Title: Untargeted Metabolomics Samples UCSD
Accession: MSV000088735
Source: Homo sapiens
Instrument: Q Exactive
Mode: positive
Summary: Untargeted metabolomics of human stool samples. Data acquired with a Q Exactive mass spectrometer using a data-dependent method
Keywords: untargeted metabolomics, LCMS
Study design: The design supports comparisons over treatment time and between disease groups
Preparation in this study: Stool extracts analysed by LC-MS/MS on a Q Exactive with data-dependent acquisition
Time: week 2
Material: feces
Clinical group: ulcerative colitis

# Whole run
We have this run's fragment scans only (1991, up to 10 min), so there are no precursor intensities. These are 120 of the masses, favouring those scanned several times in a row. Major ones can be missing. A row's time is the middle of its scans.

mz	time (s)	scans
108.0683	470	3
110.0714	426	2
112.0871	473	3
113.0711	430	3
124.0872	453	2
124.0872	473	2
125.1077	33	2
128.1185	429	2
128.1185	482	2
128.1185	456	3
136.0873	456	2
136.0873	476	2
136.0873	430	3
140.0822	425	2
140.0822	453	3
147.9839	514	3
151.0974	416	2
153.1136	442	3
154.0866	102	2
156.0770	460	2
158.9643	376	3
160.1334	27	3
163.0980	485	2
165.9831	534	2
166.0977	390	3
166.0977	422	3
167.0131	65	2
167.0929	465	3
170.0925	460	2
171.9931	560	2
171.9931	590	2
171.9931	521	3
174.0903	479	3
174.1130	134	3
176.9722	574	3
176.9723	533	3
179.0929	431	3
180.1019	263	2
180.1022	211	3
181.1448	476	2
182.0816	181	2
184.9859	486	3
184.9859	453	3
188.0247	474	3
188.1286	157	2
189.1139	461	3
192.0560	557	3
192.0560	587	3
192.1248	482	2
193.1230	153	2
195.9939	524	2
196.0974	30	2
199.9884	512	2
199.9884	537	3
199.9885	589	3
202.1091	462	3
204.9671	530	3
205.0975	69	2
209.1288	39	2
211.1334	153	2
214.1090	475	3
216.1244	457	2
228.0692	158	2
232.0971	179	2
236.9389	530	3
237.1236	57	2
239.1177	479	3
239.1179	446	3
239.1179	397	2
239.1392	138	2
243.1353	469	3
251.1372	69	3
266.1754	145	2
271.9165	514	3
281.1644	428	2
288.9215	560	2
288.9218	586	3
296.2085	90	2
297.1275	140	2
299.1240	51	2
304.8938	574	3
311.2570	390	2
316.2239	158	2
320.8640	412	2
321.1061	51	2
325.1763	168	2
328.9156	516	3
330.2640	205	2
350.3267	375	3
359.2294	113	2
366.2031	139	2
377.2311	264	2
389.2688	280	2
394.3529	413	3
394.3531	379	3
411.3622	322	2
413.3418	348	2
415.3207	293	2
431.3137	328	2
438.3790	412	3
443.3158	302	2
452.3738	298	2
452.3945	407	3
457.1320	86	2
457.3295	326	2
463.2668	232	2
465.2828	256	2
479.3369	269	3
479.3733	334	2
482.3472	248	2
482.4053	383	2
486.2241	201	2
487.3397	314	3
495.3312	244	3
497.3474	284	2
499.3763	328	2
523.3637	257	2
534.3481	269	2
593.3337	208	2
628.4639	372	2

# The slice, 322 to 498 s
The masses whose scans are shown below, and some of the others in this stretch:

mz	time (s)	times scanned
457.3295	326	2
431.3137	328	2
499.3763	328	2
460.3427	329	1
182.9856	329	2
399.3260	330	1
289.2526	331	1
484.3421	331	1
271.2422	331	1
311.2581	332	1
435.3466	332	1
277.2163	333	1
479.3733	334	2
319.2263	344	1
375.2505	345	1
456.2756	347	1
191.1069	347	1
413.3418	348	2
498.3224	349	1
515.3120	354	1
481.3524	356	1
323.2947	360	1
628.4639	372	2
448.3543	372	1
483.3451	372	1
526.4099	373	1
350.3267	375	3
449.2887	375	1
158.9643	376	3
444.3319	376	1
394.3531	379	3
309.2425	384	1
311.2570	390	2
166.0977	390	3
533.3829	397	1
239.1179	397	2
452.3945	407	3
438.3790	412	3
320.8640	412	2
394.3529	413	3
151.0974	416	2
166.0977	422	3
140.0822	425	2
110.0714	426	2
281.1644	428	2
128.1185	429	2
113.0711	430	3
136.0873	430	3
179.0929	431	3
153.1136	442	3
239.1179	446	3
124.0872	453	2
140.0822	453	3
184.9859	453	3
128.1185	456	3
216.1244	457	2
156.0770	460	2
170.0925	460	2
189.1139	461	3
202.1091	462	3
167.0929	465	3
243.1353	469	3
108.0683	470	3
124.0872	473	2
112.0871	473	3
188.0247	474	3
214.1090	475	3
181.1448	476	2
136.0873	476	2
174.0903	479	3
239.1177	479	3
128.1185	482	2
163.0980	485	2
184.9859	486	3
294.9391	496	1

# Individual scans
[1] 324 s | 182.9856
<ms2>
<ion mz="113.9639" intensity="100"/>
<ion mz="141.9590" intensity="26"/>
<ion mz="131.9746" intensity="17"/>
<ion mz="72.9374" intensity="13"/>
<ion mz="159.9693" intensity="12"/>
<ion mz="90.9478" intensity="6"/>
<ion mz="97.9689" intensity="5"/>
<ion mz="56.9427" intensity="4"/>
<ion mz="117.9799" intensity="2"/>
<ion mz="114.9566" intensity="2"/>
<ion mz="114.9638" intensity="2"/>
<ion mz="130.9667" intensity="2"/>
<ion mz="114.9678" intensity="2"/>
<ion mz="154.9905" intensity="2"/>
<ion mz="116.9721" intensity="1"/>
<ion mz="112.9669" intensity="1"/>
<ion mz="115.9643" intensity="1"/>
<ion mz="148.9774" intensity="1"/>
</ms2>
Reads as inorganic or metal-containing ion. (p = 0.80)

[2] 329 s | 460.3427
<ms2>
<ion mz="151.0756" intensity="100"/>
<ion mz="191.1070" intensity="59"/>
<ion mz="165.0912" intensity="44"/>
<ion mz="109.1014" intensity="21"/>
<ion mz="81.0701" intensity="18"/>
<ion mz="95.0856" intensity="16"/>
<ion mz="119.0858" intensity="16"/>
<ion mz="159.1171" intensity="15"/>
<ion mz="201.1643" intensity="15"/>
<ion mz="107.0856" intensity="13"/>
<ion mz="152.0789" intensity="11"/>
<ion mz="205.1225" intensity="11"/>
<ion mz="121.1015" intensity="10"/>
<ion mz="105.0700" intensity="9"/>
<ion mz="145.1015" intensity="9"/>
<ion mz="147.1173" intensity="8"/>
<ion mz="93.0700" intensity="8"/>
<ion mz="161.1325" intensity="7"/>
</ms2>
Fragment formulas: 191.1070 C12H15O2+, 165.0912 C10H13O2+, 151.0756 C9H11O2+, 109.1014 C8H13+, 95.0856 C7H11+, 81.0701 C6H9+. Composition C28H46NO4+; not identified further. (p = 1.00)

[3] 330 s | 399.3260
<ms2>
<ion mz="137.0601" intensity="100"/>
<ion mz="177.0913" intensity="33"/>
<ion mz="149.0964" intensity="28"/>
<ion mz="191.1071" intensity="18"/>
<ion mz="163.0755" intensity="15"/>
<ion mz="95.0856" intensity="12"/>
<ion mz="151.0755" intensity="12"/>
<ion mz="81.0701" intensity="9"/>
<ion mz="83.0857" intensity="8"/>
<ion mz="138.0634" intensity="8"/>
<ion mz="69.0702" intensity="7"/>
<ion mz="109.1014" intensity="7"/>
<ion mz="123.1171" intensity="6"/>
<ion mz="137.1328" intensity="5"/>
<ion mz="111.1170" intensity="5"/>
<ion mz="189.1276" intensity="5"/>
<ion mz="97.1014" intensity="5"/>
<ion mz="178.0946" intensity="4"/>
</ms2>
Fragment formulas: 191.1071 C12H15O2+, 177.0913 C11H13O2+, 149.0964 C10H13O+, 137.0601 C8H9O2+. Ion C27H43O2+, likely [M+H]+ of C27H42O2; structure open. (p = 0.73)

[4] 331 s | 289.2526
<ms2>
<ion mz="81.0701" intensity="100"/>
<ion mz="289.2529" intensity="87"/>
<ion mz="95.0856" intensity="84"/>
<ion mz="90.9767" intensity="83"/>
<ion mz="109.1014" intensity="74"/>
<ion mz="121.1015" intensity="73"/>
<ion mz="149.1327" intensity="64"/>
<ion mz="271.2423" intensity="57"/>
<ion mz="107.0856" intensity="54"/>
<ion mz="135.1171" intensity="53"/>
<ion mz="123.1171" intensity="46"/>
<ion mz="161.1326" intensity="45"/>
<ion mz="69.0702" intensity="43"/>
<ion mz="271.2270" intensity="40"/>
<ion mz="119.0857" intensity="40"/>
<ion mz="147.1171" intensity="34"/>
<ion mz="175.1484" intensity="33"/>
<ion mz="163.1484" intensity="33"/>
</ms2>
Fragments: 271.2423 C20H31+, 149.1327 C11H17+, 121.1015 C9H13+, 109.1014 C8H13+, 95.0856 C7H11+, 81.0701 C6H9+. Composition C20H33O+; not identified further. (p = 1.00)

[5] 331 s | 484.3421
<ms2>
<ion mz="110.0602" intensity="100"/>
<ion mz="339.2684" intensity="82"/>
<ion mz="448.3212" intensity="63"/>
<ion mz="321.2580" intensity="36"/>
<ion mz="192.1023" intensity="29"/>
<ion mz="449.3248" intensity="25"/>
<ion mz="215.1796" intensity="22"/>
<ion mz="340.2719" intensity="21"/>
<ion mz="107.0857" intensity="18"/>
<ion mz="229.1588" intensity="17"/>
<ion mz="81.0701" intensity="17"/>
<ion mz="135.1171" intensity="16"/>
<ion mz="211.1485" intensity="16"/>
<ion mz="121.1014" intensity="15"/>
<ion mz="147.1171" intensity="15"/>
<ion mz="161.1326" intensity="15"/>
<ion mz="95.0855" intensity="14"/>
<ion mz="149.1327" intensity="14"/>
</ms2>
Assigned product ions: 339.2684 C24H35O+, 110.0602 C6H8NO+. Level 3: related to the [M+H]+ ion of Phe-DCA, CC(CCC(=O)NC(Cc1ccccc1)C(=O)O)C1CCC2C3CCC4CC(O)CCC4(C)C3CC(O)C12C, with -C3H4O (-56.0262 Da). Ion C30H46NO4+, neutral C30H45NO4. The scaffold is a hypothesis.

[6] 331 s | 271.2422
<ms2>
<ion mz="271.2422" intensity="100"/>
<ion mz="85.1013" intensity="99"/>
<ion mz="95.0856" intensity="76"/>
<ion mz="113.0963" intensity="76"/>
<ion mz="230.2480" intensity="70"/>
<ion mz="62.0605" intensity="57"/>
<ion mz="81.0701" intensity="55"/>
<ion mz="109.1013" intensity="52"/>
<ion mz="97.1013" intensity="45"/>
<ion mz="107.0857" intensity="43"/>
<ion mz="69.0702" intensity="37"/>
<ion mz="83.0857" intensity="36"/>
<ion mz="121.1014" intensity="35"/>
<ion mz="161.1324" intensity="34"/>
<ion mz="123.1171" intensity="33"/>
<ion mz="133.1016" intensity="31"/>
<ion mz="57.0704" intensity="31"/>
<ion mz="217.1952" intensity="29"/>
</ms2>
Composition C20H31+; not identified further. This ion alone may not settle the call. (p = 0.98)

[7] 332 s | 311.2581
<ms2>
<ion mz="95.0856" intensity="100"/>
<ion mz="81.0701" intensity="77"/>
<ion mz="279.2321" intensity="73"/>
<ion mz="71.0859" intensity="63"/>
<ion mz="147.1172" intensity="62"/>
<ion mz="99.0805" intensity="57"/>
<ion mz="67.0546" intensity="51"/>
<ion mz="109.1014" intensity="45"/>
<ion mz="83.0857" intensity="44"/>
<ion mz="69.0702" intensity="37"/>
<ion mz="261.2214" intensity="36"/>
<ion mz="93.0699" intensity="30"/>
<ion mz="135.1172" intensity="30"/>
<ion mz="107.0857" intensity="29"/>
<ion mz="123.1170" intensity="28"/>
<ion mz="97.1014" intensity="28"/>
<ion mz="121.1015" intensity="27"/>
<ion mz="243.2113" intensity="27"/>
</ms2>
Peaks explained: 279.2321 C18H31O2+, 95.0856 C7H11+, 81.0701 C6H9+. Composition C19H35O3+; not identified further. (p = 1.00)

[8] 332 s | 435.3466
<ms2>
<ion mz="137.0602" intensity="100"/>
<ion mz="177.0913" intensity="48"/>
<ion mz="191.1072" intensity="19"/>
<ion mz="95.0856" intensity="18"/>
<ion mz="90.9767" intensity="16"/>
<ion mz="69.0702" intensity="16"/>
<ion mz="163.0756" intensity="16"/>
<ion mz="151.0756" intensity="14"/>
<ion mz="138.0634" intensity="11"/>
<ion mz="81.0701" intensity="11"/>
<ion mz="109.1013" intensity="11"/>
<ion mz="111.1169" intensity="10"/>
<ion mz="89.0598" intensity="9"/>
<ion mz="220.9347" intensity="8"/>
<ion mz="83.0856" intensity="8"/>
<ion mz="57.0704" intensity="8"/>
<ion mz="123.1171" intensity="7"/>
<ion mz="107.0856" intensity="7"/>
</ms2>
Assigned ions: 191.1072 C12H15O2+, 177.0913 C11H13O2+, 137.0602 C8H9O2+. Ion C27H47O4+, likely [M+H]+ of C27H46O4; structure open. (p = 0.92).
Chance of each structure for C27H46O4 [M+H]+:
  Cc1cc(O)cc2c1OC(C)(CCCC(C)CCCC(C)CCCC(CO)CO)CC2 7%
  Cc1cc(O)cc2c1OC(C)(CCCC(C)CCCC(C)CCC(O)C(C)(C)O)CC2 (in silico) 4%
  not listed 89%

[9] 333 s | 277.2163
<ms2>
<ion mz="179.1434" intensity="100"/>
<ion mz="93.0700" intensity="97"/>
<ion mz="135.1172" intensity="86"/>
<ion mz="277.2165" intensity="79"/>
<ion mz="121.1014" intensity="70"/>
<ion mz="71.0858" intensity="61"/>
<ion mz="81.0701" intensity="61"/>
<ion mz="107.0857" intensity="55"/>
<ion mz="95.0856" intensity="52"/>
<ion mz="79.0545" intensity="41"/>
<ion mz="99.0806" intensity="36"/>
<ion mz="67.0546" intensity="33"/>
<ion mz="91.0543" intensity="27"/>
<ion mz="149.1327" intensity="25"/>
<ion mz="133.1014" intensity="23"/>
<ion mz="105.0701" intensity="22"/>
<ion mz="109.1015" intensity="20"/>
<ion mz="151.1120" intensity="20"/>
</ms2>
Fragments: 179.1434 C12H19O+, 93.0700 C7H9+. Composition C18H29O2+; not identified further. (p = 1.00)

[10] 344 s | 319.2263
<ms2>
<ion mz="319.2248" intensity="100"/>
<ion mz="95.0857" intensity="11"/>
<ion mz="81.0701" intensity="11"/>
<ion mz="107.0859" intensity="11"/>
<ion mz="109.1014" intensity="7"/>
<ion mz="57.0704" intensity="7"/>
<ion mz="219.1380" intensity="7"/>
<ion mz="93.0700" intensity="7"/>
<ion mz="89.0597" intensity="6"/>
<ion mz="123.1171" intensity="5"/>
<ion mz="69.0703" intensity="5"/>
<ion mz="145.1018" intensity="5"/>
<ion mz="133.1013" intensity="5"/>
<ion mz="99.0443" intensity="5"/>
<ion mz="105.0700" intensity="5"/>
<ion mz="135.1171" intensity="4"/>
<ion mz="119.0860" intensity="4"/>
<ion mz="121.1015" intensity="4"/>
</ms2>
Formula candidates: C20H31O3+ 0.75. Under C20H31O3+: assigned product ions: 107.0859 C8H11+, 95.0857 C7H11+, 81.0701 C6H9+. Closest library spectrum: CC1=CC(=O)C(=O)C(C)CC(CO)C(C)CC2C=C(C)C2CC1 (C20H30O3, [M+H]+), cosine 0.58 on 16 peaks; too weak to name it. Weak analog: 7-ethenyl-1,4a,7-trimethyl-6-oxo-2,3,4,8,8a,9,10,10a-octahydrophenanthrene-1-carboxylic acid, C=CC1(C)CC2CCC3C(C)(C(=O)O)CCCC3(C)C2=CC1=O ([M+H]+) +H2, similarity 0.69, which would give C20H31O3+.

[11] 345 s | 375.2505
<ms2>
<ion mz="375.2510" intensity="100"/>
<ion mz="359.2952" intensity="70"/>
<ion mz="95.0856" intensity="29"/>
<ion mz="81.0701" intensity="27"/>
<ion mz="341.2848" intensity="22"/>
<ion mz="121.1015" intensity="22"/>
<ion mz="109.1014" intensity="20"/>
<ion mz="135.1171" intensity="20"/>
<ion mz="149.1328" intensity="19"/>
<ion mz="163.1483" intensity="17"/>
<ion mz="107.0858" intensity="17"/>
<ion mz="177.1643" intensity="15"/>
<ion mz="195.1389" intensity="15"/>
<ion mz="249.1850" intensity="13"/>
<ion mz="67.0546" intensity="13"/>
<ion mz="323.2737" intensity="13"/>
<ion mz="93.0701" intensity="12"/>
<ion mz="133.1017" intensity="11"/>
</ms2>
Ion C21H36NaO4+, likely [M+Na]+ of C21H36O4; structure open. This ion alone may not settle the call. (p = 0.81)

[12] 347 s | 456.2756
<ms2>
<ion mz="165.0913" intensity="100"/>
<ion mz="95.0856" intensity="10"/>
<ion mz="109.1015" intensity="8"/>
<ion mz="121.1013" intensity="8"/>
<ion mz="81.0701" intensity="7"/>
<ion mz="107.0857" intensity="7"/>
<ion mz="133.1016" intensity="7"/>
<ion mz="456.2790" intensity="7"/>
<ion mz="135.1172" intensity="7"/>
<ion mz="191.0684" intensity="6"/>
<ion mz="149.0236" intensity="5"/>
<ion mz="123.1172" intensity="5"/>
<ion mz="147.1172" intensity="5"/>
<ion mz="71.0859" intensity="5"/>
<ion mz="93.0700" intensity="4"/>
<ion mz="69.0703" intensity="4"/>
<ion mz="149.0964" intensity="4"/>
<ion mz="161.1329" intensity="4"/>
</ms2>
Formula candidates: C27H38NO5+ 0.60. Under C27H38NO5+: assigned product ions: 165.0913 C10H13O2+, 121.1013 C9H13+, 109.1015 C8H13+, 107.0857 C8H11+, 95.0856 C7H11+, 81.0701 C6H9+.

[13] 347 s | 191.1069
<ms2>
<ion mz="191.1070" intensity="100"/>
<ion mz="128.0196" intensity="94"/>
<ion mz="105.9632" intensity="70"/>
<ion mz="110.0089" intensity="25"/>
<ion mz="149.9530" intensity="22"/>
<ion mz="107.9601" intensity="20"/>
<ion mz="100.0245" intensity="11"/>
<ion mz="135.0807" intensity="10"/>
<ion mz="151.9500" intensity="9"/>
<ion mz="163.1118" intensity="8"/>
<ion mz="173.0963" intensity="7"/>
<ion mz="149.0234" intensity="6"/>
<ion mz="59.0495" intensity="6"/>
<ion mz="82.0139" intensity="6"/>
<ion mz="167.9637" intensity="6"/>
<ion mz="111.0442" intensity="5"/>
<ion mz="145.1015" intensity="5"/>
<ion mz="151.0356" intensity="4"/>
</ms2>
Tentative composition C12H15O2+. Possibly formed in the source. Some main peaks are unassigned, so the spectrum may be mixed.

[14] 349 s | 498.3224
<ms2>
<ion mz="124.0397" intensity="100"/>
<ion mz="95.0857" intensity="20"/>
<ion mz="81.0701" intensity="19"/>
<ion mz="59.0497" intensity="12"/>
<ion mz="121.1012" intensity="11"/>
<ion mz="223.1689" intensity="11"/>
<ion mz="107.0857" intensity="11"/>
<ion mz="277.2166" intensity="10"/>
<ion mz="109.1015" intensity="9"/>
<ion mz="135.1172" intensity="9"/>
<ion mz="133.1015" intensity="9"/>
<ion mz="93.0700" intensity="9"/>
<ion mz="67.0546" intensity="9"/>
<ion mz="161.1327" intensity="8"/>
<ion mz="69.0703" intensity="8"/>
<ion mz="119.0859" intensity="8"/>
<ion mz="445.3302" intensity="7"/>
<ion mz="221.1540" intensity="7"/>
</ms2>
Tentative composition C30H44NO5+. This scan alone may not settle the call. (p = 0.72).
Chance of each structure for C30H43NO5 [M+H]+:
  CC(CCC(=O)O)C1CCC2C3C(O)CC4CC(OC(=O)c5ccncc5)CCC4(C)C3CCC12C (in silico) 6%
  CC(CCC(=O)O)C1CCC2C3C(O)CC4CC(OC(=O)c5cccnc5)CCC4(C)C3CCC12C (in silico) 4%
  not listed 90%

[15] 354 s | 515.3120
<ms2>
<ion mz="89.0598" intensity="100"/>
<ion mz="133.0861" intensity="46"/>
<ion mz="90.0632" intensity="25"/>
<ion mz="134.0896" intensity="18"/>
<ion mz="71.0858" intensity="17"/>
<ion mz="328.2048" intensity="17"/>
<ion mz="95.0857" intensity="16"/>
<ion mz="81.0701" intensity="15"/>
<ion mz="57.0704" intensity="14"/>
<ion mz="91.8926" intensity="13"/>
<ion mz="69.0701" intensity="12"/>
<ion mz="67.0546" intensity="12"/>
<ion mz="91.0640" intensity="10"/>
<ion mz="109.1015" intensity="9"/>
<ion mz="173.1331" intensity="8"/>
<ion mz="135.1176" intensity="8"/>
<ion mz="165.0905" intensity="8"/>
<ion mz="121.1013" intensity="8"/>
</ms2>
By mass alone: 133.0861 C6H13O3+, 95.0857 C7H11+, 89.0598 C4H9O2+, 81.0701 C6H9+, 71.0858 C5H11+. Often a marker: 133.0861 (polyethylene glycol unit), 89.0598 (polyethylene glycol unit); isomers are possible. Formula candidates: C29H43N2O6+ 0.32.

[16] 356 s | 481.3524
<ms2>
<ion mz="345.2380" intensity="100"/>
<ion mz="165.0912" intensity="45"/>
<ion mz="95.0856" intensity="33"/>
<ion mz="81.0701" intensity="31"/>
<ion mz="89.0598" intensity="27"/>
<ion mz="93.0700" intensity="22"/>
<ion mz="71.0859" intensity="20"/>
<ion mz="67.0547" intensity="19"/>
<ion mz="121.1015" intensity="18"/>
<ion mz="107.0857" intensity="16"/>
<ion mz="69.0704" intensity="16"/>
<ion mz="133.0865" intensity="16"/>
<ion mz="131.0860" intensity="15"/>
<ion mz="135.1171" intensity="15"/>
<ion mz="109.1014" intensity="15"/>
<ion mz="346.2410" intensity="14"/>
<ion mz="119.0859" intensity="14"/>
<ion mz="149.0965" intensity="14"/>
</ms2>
Tentative composition C28H49O6+. The call may need more than this one scan. (p = 0.70)

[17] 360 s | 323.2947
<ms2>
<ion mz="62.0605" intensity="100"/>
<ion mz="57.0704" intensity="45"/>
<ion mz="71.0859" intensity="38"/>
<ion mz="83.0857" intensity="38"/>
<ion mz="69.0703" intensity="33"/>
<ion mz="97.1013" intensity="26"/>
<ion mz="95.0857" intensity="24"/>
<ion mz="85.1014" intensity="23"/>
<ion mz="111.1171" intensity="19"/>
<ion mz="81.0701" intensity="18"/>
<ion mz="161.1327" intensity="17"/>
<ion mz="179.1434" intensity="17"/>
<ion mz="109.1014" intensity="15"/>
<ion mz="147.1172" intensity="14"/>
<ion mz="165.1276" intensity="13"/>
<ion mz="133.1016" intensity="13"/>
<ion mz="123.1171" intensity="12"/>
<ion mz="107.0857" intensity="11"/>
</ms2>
Assigned product ions: 83.0857 C6H11+, 71.0859 C5H11+, 69.0703 C5H9+, 57.0704 C4H9+. Composition C21H39O2+; not identified further. (p = 1.00)

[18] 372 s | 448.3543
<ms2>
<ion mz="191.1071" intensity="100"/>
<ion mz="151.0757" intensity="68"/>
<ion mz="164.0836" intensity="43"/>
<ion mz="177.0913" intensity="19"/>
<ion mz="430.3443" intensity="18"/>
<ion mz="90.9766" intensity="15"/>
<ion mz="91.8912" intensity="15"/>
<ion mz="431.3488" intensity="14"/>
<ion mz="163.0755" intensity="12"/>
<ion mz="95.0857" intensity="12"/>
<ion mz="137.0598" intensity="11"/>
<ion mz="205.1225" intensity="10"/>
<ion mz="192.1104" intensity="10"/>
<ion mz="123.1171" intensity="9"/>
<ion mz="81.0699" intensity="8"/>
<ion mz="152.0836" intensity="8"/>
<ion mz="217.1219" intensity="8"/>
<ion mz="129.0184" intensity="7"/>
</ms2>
Neutral losses: H2O to 430.3443. By mass alone: 129.0184 C5H5O4+, 123.1171 C9H15+, 95.0857 C7H11+, 81.0699 C6H9+. Formula candidates: C26H46N3O3+ 0.30; C24H51NO4P+ 0.20.

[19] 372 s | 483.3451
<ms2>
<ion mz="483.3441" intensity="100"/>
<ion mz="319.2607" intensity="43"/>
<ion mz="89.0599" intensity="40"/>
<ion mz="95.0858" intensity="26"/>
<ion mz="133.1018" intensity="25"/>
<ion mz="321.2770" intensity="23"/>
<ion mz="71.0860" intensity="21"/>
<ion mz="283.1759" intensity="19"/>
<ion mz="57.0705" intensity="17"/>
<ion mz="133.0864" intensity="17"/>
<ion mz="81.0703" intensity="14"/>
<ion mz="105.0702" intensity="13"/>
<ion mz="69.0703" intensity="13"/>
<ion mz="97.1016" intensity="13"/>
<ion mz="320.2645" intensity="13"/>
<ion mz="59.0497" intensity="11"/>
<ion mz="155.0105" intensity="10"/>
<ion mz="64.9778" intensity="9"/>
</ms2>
Peaks explained: 319.2607 C19H36NaO2+, 133.1018 C10H13+, 95.0858 C7H11+. Tentative composition C29H48NaO4+. (p = 0.59)

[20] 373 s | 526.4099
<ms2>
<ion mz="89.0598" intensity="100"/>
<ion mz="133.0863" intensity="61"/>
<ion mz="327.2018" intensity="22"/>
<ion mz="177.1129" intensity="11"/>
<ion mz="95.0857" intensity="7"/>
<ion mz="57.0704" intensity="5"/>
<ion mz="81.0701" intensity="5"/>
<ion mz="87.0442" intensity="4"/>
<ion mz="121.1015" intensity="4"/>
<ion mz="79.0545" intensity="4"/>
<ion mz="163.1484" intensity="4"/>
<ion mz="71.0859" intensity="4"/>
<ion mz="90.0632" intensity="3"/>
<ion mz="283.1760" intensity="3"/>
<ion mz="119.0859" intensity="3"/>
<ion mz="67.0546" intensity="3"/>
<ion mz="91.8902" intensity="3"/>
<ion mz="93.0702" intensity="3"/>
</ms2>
Fragments: 121.1015 C9H13+, 95.0857 C7H11+, 87.0442 C4H7O2+, 81.0701 C6H9+, 57.0704 C4H9+. Ion C30H56NO6+, likely [M+NH4]+ of C30H52O6; structure open. (p = 0.81)

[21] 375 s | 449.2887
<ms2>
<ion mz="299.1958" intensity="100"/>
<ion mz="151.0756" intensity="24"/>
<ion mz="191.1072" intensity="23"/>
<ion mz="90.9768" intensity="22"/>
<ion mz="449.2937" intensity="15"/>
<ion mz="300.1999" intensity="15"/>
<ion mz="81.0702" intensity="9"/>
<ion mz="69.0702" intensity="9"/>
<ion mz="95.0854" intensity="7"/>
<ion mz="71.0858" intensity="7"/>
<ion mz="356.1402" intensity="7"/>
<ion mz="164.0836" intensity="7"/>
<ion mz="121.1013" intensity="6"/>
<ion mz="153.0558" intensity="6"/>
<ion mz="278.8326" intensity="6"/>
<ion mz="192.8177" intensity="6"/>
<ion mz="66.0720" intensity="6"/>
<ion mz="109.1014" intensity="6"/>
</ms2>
Tentative composition C24H42NaO6+. This ion alone may not settle the call.

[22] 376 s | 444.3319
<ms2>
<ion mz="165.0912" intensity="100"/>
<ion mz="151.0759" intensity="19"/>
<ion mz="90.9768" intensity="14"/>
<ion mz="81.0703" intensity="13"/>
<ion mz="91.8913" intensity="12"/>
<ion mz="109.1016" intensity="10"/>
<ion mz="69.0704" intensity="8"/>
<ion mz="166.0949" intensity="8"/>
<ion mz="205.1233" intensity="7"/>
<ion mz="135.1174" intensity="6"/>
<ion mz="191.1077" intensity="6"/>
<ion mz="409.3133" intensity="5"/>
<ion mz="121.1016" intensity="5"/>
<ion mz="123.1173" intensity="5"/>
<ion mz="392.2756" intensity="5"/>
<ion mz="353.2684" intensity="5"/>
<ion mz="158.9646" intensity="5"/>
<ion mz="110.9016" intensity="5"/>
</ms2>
Fragments: 165.0912 C10H13O2+, 151.0759 C9H11O2+, 109.1016 C8H13+, 81.0703 C6H9+. Tentative composition C24H46NO6+. (p = 0.75)

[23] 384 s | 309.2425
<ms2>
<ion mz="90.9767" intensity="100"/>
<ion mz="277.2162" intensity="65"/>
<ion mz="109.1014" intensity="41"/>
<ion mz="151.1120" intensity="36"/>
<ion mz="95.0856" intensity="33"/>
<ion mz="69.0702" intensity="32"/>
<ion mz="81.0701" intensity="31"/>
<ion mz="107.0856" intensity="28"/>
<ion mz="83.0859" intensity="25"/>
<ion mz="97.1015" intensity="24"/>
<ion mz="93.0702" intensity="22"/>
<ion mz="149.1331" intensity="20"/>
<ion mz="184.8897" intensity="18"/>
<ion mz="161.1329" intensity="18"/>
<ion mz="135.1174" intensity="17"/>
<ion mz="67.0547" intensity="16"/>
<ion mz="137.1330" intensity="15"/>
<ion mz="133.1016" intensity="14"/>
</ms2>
Neutral losses: CH4O to 277.2162. Fragments: 277.2162 C18H29O2+, 151.1120 C10H15O+, 109.1014 C8H13+. Composition C19H33O3+; not identified further. (p = 1.00)

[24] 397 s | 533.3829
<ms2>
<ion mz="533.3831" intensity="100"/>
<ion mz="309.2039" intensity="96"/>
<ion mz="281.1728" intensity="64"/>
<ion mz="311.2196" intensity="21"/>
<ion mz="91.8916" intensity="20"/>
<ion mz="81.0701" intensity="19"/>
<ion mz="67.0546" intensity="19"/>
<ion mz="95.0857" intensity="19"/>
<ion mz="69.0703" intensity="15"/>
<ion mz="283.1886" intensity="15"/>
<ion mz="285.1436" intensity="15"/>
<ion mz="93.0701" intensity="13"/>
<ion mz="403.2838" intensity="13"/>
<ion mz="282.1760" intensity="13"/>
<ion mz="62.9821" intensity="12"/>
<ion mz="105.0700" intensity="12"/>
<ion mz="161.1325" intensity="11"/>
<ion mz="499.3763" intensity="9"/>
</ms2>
By mass alone: 95.0857 C7H11+, 93.0701 C7H9+, 81.0701 C6H9+, 69.0703 C5H9+, 67.0546 C5H7+.

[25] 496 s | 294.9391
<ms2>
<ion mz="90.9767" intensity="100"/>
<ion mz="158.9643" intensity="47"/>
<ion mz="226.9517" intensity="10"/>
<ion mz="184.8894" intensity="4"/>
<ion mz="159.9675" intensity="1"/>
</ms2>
Reads as salt cluster ion. (p = 0.80)

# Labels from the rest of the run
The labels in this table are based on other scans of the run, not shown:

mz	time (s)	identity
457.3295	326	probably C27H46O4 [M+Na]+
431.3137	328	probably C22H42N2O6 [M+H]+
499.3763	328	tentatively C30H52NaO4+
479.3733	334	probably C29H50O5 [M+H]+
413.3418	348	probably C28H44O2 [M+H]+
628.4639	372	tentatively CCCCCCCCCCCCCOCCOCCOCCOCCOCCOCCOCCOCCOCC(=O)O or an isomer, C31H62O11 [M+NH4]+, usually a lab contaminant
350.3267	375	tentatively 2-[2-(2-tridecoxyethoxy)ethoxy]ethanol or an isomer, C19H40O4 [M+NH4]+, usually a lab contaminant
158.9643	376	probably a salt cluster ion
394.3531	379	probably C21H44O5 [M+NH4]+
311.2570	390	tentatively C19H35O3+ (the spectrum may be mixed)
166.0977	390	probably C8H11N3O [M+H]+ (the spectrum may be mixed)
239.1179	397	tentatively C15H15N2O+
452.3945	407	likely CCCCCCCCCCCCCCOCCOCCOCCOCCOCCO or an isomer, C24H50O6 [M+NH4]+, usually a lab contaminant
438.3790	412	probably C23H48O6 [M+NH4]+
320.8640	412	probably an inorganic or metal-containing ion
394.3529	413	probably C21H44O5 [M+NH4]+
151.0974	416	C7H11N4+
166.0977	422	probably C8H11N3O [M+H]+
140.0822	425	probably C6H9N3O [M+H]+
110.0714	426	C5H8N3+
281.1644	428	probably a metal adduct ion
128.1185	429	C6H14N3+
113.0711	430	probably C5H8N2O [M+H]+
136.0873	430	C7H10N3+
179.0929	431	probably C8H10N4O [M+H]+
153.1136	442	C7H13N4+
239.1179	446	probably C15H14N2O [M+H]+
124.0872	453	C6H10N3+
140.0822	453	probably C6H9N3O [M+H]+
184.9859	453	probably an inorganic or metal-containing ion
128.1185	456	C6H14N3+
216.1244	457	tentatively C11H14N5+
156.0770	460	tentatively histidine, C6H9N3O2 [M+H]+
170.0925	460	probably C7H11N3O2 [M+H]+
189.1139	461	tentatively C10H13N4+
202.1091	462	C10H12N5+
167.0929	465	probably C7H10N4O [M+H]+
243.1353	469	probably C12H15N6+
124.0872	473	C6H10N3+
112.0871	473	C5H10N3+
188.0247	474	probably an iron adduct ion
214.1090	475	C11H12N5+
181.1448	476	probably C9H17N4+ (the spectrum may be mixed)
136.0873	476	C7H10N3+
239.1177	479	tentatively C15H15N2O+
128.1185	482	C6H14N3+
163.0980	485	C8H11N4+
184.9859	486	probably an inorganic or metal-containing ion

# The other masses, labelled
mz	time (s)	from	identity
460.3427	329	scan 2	C28H46NO4+
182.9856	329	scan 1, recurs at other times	probably an inorganic or metal-containing ion (perhaps background, or a peak's tail)
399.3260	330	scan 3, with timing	probably [M+H-2H2O]+ of the molecule that gives 435.3466 (C27H46O4)
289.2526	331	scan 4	C20H33O+
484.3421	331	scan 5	probably C30H45NO4 [M+H]+
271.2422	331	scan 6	probably C20H31+
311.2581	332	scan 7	C19H35O3+
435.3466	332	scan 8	probably C27H46O4 [M+H]+
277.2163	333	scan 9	C18H29O2+
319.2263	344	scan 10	unlabelled
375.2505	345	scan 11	probably C21H36O4 [M+Na]+
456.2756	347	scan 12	unlabelled
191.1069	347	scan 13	tentatively C12H15O2+ (the spectrum may be mixed)
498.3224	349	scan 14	tentatively C30H44NO5+
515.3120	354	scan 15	unlabelled
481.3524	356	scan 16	tentatively C28H49O6+
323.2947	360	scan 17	C21H39O2+
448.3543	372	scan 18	unlabelled
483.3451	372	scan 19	tentatively C29H48NaO4+
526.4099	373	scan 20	probably C30H52O6 [M+NH4]+
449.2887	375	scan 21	tentatively C24H42NaO6+
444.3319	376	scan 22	tentatively C24H46NO6+
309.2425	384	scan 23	C19H33O3+
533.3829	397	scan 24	unlabelled
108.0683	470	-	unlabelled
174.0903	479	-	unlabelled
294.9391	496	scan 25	probably a salt cluster ion

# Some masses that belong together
- At 332 s, 2 masses probably come from one molecule, C27H46O4: 435.3466 [M+H]+ and 399.3260 [M+H-2H2O]+.